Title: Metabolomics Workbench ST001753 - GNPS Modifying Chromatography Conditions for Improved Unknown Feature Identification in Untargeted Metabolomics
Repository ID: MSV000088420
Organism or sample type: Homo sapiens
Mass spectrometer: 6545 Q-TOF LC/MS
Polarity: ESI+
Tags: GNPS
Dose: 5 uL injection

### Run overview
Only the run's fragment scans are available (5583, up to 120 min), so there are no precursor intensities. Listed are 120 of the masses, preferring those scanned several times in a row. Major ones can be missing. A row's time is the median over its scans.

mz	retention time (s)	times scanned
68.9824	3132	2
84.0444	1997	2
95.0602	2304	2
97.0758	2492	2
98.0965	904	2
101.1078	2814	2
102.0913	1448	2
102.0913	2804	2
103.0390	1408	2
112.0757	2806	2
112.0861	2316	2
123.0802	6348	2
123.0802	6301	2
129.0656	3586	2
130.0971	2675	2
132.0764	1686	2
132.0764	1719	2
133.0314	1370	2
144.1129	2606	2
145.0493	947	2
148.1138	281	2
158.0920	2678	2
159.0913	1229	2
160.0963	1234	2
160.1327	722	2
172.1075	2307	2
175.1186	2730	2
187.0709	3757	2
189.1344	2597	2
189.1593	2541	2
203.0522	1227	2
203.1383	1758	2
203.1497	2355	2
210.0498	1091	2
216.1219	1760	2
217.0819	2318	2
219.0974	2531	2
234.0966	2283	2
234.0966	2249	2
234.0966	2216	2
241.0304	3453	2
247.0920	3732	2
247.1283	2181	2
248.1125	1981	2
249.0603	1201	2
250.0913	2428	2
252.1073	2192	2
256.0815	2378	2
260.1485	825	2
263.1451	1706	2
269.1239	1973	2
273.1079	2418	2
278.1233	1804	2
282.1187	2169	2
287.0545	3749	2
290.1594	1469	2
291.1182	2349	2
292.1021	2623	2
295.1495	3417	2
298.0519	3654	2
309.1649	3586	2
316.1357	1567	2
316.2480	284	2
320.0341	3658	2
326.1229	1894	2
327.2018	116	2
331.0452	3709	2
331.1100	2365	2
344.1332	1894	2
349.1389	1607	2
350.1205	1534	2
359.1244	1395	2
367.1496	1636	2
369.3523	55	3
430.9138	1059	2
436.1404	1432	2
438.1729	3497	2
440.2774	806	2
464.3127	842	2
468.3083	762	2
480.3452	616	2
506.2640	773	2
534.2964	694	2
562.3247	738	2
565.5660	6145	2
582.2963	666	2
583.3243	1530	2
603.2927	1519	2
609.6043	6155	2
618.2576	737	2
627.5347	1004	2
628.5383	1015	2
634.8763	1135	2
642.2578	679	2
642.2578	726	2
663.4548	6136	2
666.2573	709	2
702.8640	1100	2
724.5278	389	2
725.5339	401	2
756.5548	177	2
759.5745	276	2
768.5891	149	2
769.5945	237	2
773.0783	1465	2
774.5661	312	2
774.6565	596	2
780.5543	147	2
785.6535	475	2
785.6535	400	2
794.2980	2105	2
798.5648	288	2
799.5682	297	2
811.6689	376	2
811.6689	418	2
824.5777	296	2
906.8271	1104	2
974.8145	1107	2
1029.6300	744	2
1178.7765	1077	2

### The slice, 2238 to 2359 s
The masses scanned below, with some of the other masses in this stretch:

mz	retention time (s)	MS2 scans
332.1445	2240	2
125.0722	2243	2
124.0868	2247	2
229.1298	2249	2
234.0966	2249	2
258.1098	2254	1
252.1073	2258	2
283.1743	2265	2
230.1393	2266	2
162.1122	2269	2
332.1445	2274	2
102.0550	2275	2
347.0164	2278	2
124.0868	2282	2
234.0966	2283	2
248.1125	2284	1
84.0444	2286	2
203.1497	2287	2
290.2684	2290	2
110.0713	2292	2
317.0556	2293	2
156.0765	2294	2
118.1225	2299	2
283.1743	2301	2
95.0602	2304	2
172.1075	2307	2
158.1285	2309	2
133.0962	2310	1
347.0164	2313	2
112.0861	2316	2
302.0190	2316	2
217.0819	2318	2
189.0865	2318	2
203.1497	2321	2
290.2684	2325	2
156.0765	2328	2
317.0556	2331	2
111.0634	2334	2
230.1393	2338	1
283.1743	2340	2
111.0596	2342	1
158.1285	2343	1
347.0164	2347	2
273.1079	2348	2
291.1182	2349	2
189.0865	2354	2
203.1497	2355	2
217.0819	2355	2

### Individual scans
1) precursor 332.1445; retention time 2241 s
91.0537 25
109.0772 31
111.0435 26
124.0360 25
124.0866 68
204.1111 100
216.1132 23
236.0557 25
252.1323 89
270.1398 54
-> Likely formula C13H21N3O7 ([M+H]+, ion C13H22N3O7+).
Ranked candidates for C13H21N3O7 [M+H]+:
Cn1cnc(CC(NCC(=O)C(O)C(O)C(O)CO)C(=O)O)c1 (in silico), p=0.08
Cn1cnc(CC(NCC2(O)OC(CO)C(O)C2O)C(=O)O)c1 (in silico), p=0.04
none of these, p=0.88

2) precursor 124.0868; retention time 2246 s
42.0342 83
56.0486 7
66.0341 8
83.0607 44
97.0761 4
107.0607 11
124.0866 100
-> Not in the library, but it fragments like 2,3,5-Trimethylpyrazine (Cc1cnc(C)c(C)n1) offset by +0.9952 = +N -CH. Formula C6H9N3, [M+H]+. The formula is firmer than the structure.

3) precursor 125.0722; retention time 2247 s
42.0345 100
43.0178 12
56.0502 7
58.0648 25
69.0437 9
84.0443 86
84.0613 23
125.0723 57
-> The ion is C6H9N2O+.

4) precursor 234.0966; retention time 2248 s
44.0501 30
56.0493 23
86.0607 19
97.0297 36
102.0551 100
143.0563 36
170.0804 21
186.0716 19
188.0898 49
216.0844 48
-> The ion is C9H16NO6+.

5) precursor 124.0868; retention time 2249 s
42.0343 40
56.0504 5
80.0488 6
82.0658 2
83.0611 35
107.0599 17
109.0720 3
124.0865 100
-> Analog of 2,3,5-Trimethylpyrazine (Cc1cnc(C)c(C)n1); mass difference +0.9952, +N -CH. So [M+H]+ of C6H9N3. The formula is firmer than the structure.

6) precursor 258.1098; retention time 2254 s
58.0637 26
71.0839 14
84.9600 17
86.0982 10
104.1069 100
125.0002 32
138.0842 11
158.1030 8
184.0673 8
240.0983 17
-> The ion is C8H21NO6P+. Class: Glycerophospholipids.

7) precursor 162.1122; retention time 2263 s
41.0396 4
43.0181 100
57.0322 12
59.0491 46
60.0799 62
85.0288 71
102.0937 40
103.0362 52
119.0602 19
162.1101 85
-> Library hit: Carnitine; C7H16NO3; [M]+; C[N+](C)(C)CC(O)CC(=O)O. (Organic nitrogen compounds > Organonitrogen compounds)

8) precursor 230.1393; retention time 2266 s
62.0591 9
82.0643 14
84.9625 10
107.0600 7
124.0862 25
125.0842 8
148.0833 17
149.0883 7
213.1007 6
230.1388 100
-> The ion is C12H16N5+. This scan alone may not settle the call.

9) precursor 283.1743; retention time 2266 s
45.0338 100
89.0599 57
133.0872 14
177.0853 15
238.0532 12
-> Tentatively Hexaethylene glycol, OCCOCCOCCOCCOCCOCCO (C12H26O7, [M+H]+). Class: Organooxygen compounds.
Ranked candidates for C12H26O7 [M+H]+:
Hexaethylene glycol, OCCOCCOCCOCCOCCOCCO, p=0.69
none of these, p=0.31

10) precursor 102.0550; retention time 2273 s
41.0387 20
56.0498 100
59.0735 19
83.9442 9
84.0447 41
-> Likely formula C4H7NO2 ([M+H]+, ion C4H8NO2+).

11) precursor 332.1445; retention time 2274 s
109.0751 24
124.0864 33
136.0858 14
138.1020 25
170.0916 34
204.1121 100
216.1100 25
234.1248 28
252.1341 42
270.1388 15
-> Likely formula C13H21N3O7 ([M+H]+, ion C13H22N3O7+).
Ranked candidates for C13H21N3O7 [M+H]+:
Cn1cnc(CC(NCC(=O)C(O)C(O)C(O)CO)C(=O)O)c1 (in silico), p=0.08
Cn1cnc(CC(NCC2(O)OC(CO)C(O)C2O)C(=O)O)c1 (in silico), p=0.04
none of these, p=0.88

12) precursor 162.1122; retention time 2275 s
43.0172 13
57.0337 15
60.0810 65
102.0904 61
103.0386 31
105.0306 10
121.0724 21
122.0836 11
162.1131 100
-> The ion is C7H16NO3+. Class: Organonitrogen compounds.

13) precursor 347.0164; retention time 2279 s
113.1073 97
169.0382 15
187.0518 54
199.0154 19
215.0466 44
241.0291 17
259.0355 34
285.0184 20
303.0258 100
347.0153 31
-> Losses from the precursor: CO2 to 303.0258. Small ions: 113.1073 C6H13N2+.

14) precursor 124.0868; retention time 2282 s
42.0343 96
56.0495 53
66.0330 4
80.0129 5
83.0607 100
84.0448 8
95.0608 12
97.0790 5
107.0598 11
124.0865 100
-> Level 3: related to the [M+H]+ ion of 2,3,5-Trimethylpyrazine, Cc1cnc(C)c(C)n1, with +N -CH (+0.9952 Da). Likely C6H9N3, observed as [M+H]+. The formula is firmer than the structure.

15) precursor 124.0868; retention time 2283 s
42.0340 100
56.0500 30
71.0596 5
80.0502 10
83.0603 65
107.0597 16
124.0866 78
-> The ion is C6H10N3+.

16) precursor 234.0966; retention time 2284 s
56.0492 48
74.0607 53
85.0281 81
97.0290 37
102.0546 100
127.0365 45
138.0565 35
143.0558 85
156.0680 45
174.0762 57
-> The ion is C9H16NO6+.
Ranked candidates for C9H15NO6 [M+H]+:
3-[bis(2-carboxyethyl)amino]propanoic acid, O=C(O)CCN(CCC(=O)O)CCC(=O)O, p=0.12
none of these, p=0.88

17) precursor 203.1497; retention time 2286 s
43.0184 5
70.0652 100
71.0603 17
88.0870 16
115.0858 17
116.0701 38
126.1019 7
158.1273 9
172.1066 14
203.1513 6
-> Symmetric dimethylarginine, C8H18N4O2, [M+H]+, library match (level 2). SMILES CN=C(NC)NCCCC(N)C(=O)O

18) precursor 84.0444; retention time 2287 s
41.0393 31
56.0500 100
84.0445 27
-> The ion is C4H6NO+.

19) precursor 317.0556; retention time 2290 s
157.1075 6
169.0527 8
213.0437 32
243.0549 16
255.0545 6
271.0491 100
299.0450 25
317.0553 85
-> Ranked ion formulas (unconfirmed): C10H13N4O6S+, score 0.19. Losses from the precursor: H2O to 299.0450, CH2O2 to 271.0491, C2H2O3 to 243.0549.

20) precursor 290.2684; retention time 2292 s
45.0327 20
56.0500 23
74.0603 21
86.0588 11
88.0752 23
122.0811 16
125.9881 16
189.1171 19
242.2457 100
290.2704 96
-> Best ion formula, uncertain: C16H36NO3+.

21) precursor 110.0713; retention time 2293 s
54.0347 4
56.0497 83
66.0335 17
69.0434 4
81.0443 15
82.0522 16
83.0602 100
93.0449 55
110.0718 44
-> The ion is C5H8N3+. Possibly formed in the source.

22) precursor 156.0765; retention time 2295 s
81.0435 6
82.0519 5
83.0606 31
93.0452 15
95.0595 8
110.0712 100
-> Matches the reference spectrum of histidine. Formula C6H9N3O2, ion [M+H]+, structure NC(Cc1cnc[nH]1)C(=O)O.

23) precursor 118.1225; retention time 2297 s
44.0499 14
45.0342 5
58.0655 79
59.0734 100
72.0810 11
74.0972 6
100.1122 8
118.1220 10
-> The ion is C6H16NO+. Class: Organonitrogen compounds.

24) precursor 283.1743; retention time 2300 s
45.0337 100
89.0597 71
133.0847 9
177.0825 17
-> Tentatively Hexaethylene glycol, OCCOCCOCCOCCOCCOCCO (C12H26O7, [M+H]+). Class: Organooxygen compounds.
Ranked candidates for C12H26O7 [M+H]+:
Hexaethylene glycol, OCCOCCOCCOCCOCCOCCO, p=0.69
none of these, p=0.31

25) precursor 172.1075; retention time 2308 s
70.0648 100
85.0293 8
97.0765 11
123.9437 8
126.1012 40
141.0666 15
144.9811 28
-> Likely formula C7H13N3O2 ([M+H]+, ion C7H14N3O2+). This scan alone may not settle the call.
Ranked candidates for C7H13N3O2 [M+H]+:
8-amino-[1,4]diazonane-2,5-dione, NC1CCCNC(=O)CNC1=O, p=0.13
N-(2-amino-2-oxoethyl)pyrrolidine-2-carboxamide, NC(=O)CNC(=O)C1CCCN1, p=0.03
none of these, p=0.84

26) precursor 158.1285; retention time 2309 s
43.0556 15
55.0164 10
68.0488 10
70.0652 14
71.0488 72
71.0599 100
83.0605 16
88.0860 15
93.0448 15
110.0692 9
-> Likely formula C7H15N3O ([M+H]+, ion C7H16N3O+).

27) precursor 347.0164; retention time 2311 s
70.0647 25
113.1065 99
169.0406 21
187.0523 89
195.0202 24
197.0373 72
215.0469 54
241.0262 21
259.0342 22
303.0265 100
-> Losses from the precursor: CO2 to 303.0265. Small ions: 113.1065 C6H13N2+, 70.0647 C4H8N+. Commonly read as 70.0647 (proline immonium), though other structures fit.

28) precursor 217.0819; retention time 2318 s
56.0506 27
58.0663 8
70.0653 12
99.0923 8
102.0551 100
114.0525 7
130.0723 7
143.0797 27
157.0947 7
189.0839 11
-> Likely formula C8H12N2O5 ([M+H]+, ion C8H13N2O5+). Class: Carboxylic acids and derivatives. This scan alone may not settle the call.
Ranked candidates:
2-[4-(carboxymethyl)-3-oxopiperazin-1-yl]acetic acid, O=C(O)CN1CCN(CC(=O)O)C(=O)C1 as [M+H]+, p=0.24
Ethylenediaminetriacetic acid, O=C(O)CNCCN(CC(=O)O)CC(=O)O as [M+H-H2O]+, p=0.15
none of these, p=0.61

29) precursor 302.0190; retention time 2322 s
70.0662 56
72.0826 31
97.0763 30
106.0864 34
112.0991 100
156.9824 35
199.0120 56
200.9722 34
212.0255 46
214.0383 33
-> Small ions: 97.0763 C5H9N2+.

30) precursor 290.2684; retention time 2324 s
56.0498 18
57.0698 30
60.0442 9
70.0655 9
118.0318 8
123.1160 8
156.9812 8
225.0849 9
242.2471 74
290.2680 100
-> Tentatively N,N-bis(2-hydroxyethyl)dodecan-1-amine oxide, CCCCCCCCCCCC[N+]([O-])(CCO)CCO or a related isomer (C16H35NO3, [M+H]+). Class: Organonitrogen compounds.

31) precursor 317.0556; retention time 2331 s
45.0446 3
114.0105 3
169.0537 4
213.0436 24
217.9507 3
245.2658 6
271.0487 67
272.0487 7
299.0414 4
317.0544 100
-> Ranked ion formulas (unconfirmed): C15H10FN2O5+, score 0.66. Top candidate: [M+H]+ of C15H9FN2O5.

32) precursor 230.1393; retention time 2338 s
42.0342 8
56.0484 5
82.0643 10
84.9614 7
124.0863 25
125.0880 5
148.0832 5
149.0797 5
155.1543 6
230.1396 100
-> The ion is C12H16N5+. This scan alone may not settle the call.

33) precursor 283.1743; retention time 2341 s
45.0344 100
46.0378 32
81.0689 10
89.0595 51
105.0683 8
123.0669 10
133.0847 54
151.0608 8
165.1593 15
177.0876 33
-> Tentatively Hexaethylene glycol, OCCOCCOCCOCCOCCOCCO (C12H26O7, [M+H]+). Class: Organooxygen compounds. This scan alone may not settle the call.
Ranked candidates for C12H26O7 [M+H]+:
Hexaethylene glycol, OCCOCCOCCOCCOCCOCCO, p=0.68
none of these, p=0.32

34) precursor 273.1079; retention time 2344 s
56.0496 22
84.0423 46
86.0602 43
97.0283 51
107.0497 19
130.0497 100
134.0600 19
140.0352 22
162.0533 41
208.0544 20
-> Likely formula C11H16N2O6 ([M+H]+, ion C11H17N2O6+).

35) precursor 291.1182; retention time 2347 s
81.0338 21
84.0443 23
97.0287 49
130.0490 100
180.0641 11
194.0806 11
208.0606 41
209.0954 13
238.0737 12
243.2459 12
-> Likely formula C11H18N2O7 ([M+H]+, ion C11H19N2O7+). Class: Carboxylic acids and derivatives.
Ranked candidates:
Chrysopine, NC(=O)CCC1NCC2(OCC(O)C(O)C2O)OC1=O as [M+H]+, p=0.25
NC(=O)CCC(NCC(=O)C(O)C(O)C(O)CO)C(=O)O as [M+H-H2O]+, p=0.21
none of these, p=0.54

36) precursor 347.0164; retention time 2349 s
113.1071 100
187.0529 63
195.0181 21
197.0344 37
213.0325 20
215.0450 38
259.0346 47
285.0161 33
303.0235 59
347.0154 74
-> Small ions: 113.1071 C6H13N2+.

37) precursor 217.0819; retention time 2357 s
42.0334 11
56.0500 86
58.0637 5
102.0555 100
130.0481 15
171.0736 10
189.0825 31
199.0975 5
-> Likely formula C8H12N2O5 ([M+H]+, ion C8H13N2O5+). Class: Carboxylic acids and derivatives.
Ranked candidates:
2-[4-(carboxymethyl)-3-oxopiperazin-1-yl]acetic acid, O=C(O)CN1CCN(CC(=O)O)C(=O)C1 as [M+H]+, p=0.29
Ethylenediaminetriacetic acid, O=C(O)CNCCN(CC(=O)O)CC(=O)O as [M+H-H2O]+, p=0.18
none of these, p=0.53

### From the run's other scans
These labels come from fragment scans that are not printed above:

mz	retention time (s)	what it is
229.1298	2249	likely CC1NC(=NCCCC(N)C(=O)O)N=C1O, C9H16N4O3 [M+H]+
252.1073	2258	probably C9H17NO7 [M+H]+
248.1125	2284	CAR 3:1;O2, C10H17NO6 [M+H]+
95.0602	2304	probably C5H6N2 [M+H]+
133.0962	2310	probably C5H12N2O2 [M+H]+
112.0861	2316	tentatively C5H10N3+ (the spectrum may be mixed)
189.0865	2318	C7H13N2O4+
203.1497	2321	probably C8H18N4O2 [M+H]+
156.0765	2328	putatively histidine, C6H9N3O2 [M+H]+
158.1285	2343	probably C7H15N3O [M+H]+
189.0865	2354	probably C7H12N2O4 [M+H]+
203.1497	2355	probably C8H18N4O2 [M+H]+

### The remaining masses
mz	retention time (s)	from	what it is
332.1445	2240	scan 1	probably C13H21N3O7 [M+H]+
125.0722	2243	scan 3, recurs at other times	C6H9N2O+ (perhaps background, or a peak's tail)
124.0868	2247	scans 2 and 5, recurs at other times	probably C6H9N3 [M+H]+ (perhaps background, or a peak's tail)
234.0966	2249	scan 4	C9H16NO6+
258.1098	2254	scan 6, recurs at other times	C8H21NO6P+ (perhaps background, or a peak's tail)
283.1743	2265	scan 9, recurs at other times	tentatively Hexaethylene glycol, C12H26O7 [M+H]+, usually a lab contaminant (perhaps background, or a peak's tail)
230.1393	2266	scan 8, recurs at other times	probably C12H16N5+ (perhaps background, or a peak's tail)
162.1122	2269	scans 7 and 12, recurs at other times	putatively Carnitine, C7H16NO3 [M]+ (perhaps background, or a peak's tail)
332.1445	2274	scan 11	probably C13H21N3O7 [M+H]+
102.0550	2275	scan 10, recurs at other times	probably C4H7NO2 [M+H]+ (perhaps background, or a peak's tail)
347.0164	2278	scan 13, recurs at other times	unlabelled (perhaps background, or a peak's tail)
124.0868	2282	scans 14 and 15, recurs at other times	probably C6H9N3 [M+H]+ (perhaps background, or a peak's tail)
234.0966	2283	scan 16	C9H16NO6+
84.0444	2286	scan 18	C4H6NO+
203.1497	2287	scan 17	putatively Symmetric dimethylarginine, C8H18N4O2 [M+H]+
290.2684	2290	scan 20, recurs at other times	tentatively C16H36NO3+ (perhaps background, or a peak's tail)
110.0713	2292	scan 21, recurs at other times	C5H8N3+ (perhaps background, or a peak's tail)
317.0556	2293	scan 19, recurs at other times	unlabelled (perhaps background, or a peak's tail)
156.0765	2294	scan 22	putatively histidine, C6H9N3O2 [M+H]+
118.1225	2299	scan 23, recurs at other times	C6H16NO+ (perhaps background, or a peak's tail)
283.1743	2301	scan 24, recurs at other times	tentatively Hexaethylene glycol, C12H26O7 [M+H]+, usually a lab contaminant (perhaps background, or a peak's tail)
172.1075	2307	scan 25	probably C7H13N3O2 [M+H]+
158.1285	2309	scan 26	probably C7H15N3O [M+H]+
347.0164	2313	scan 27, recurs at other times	unlabelled (perhaps background, or a peak's tail)
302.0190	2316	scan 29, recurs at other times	unlabelled (perhaps background, or a peak's tail)
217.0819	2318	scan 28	probably C8H12N2O5 [M+H]+
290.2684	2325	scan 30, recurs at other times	tentatively N,N-bis(2-hydroxyethyl)dodecan-1-amine oxide or an isomer, C16H35NO3 [M+H]+, usually a lab contaminant (perhaps background, or a peak's tail)
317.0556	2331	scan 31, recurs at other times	unlabelled (perhaps background, or a peak's tail)
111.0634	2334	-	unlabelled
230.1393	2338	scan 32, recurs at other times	probably C12H16N5+ (perhaps background, or a peak's tail)
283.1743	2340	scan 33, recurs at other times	tentatively Hexaethylene glycol, C12H26O7 [M+H]+, usually a lab contaminant (perhaps background, or a peak's tail)
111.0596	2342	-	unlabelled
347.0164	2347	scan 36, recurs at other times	unlabelled (perhaps background, or a peak's tail)
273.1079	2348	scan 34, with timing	probably [M+H-H2O]+ of the molecule that gives 291.1182 (C11H18N2O7)
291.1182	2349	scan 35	probably C11H18N2O7 [M+H]+
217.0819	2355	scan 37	probably C8H12N2O5 [M+H]+

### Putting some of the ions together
- At 2349 s, 2 masses probably come from one molecule, C11H18N2O7: 291.1182 [M+H]+ and 273.1079 [M+H-H2O]+.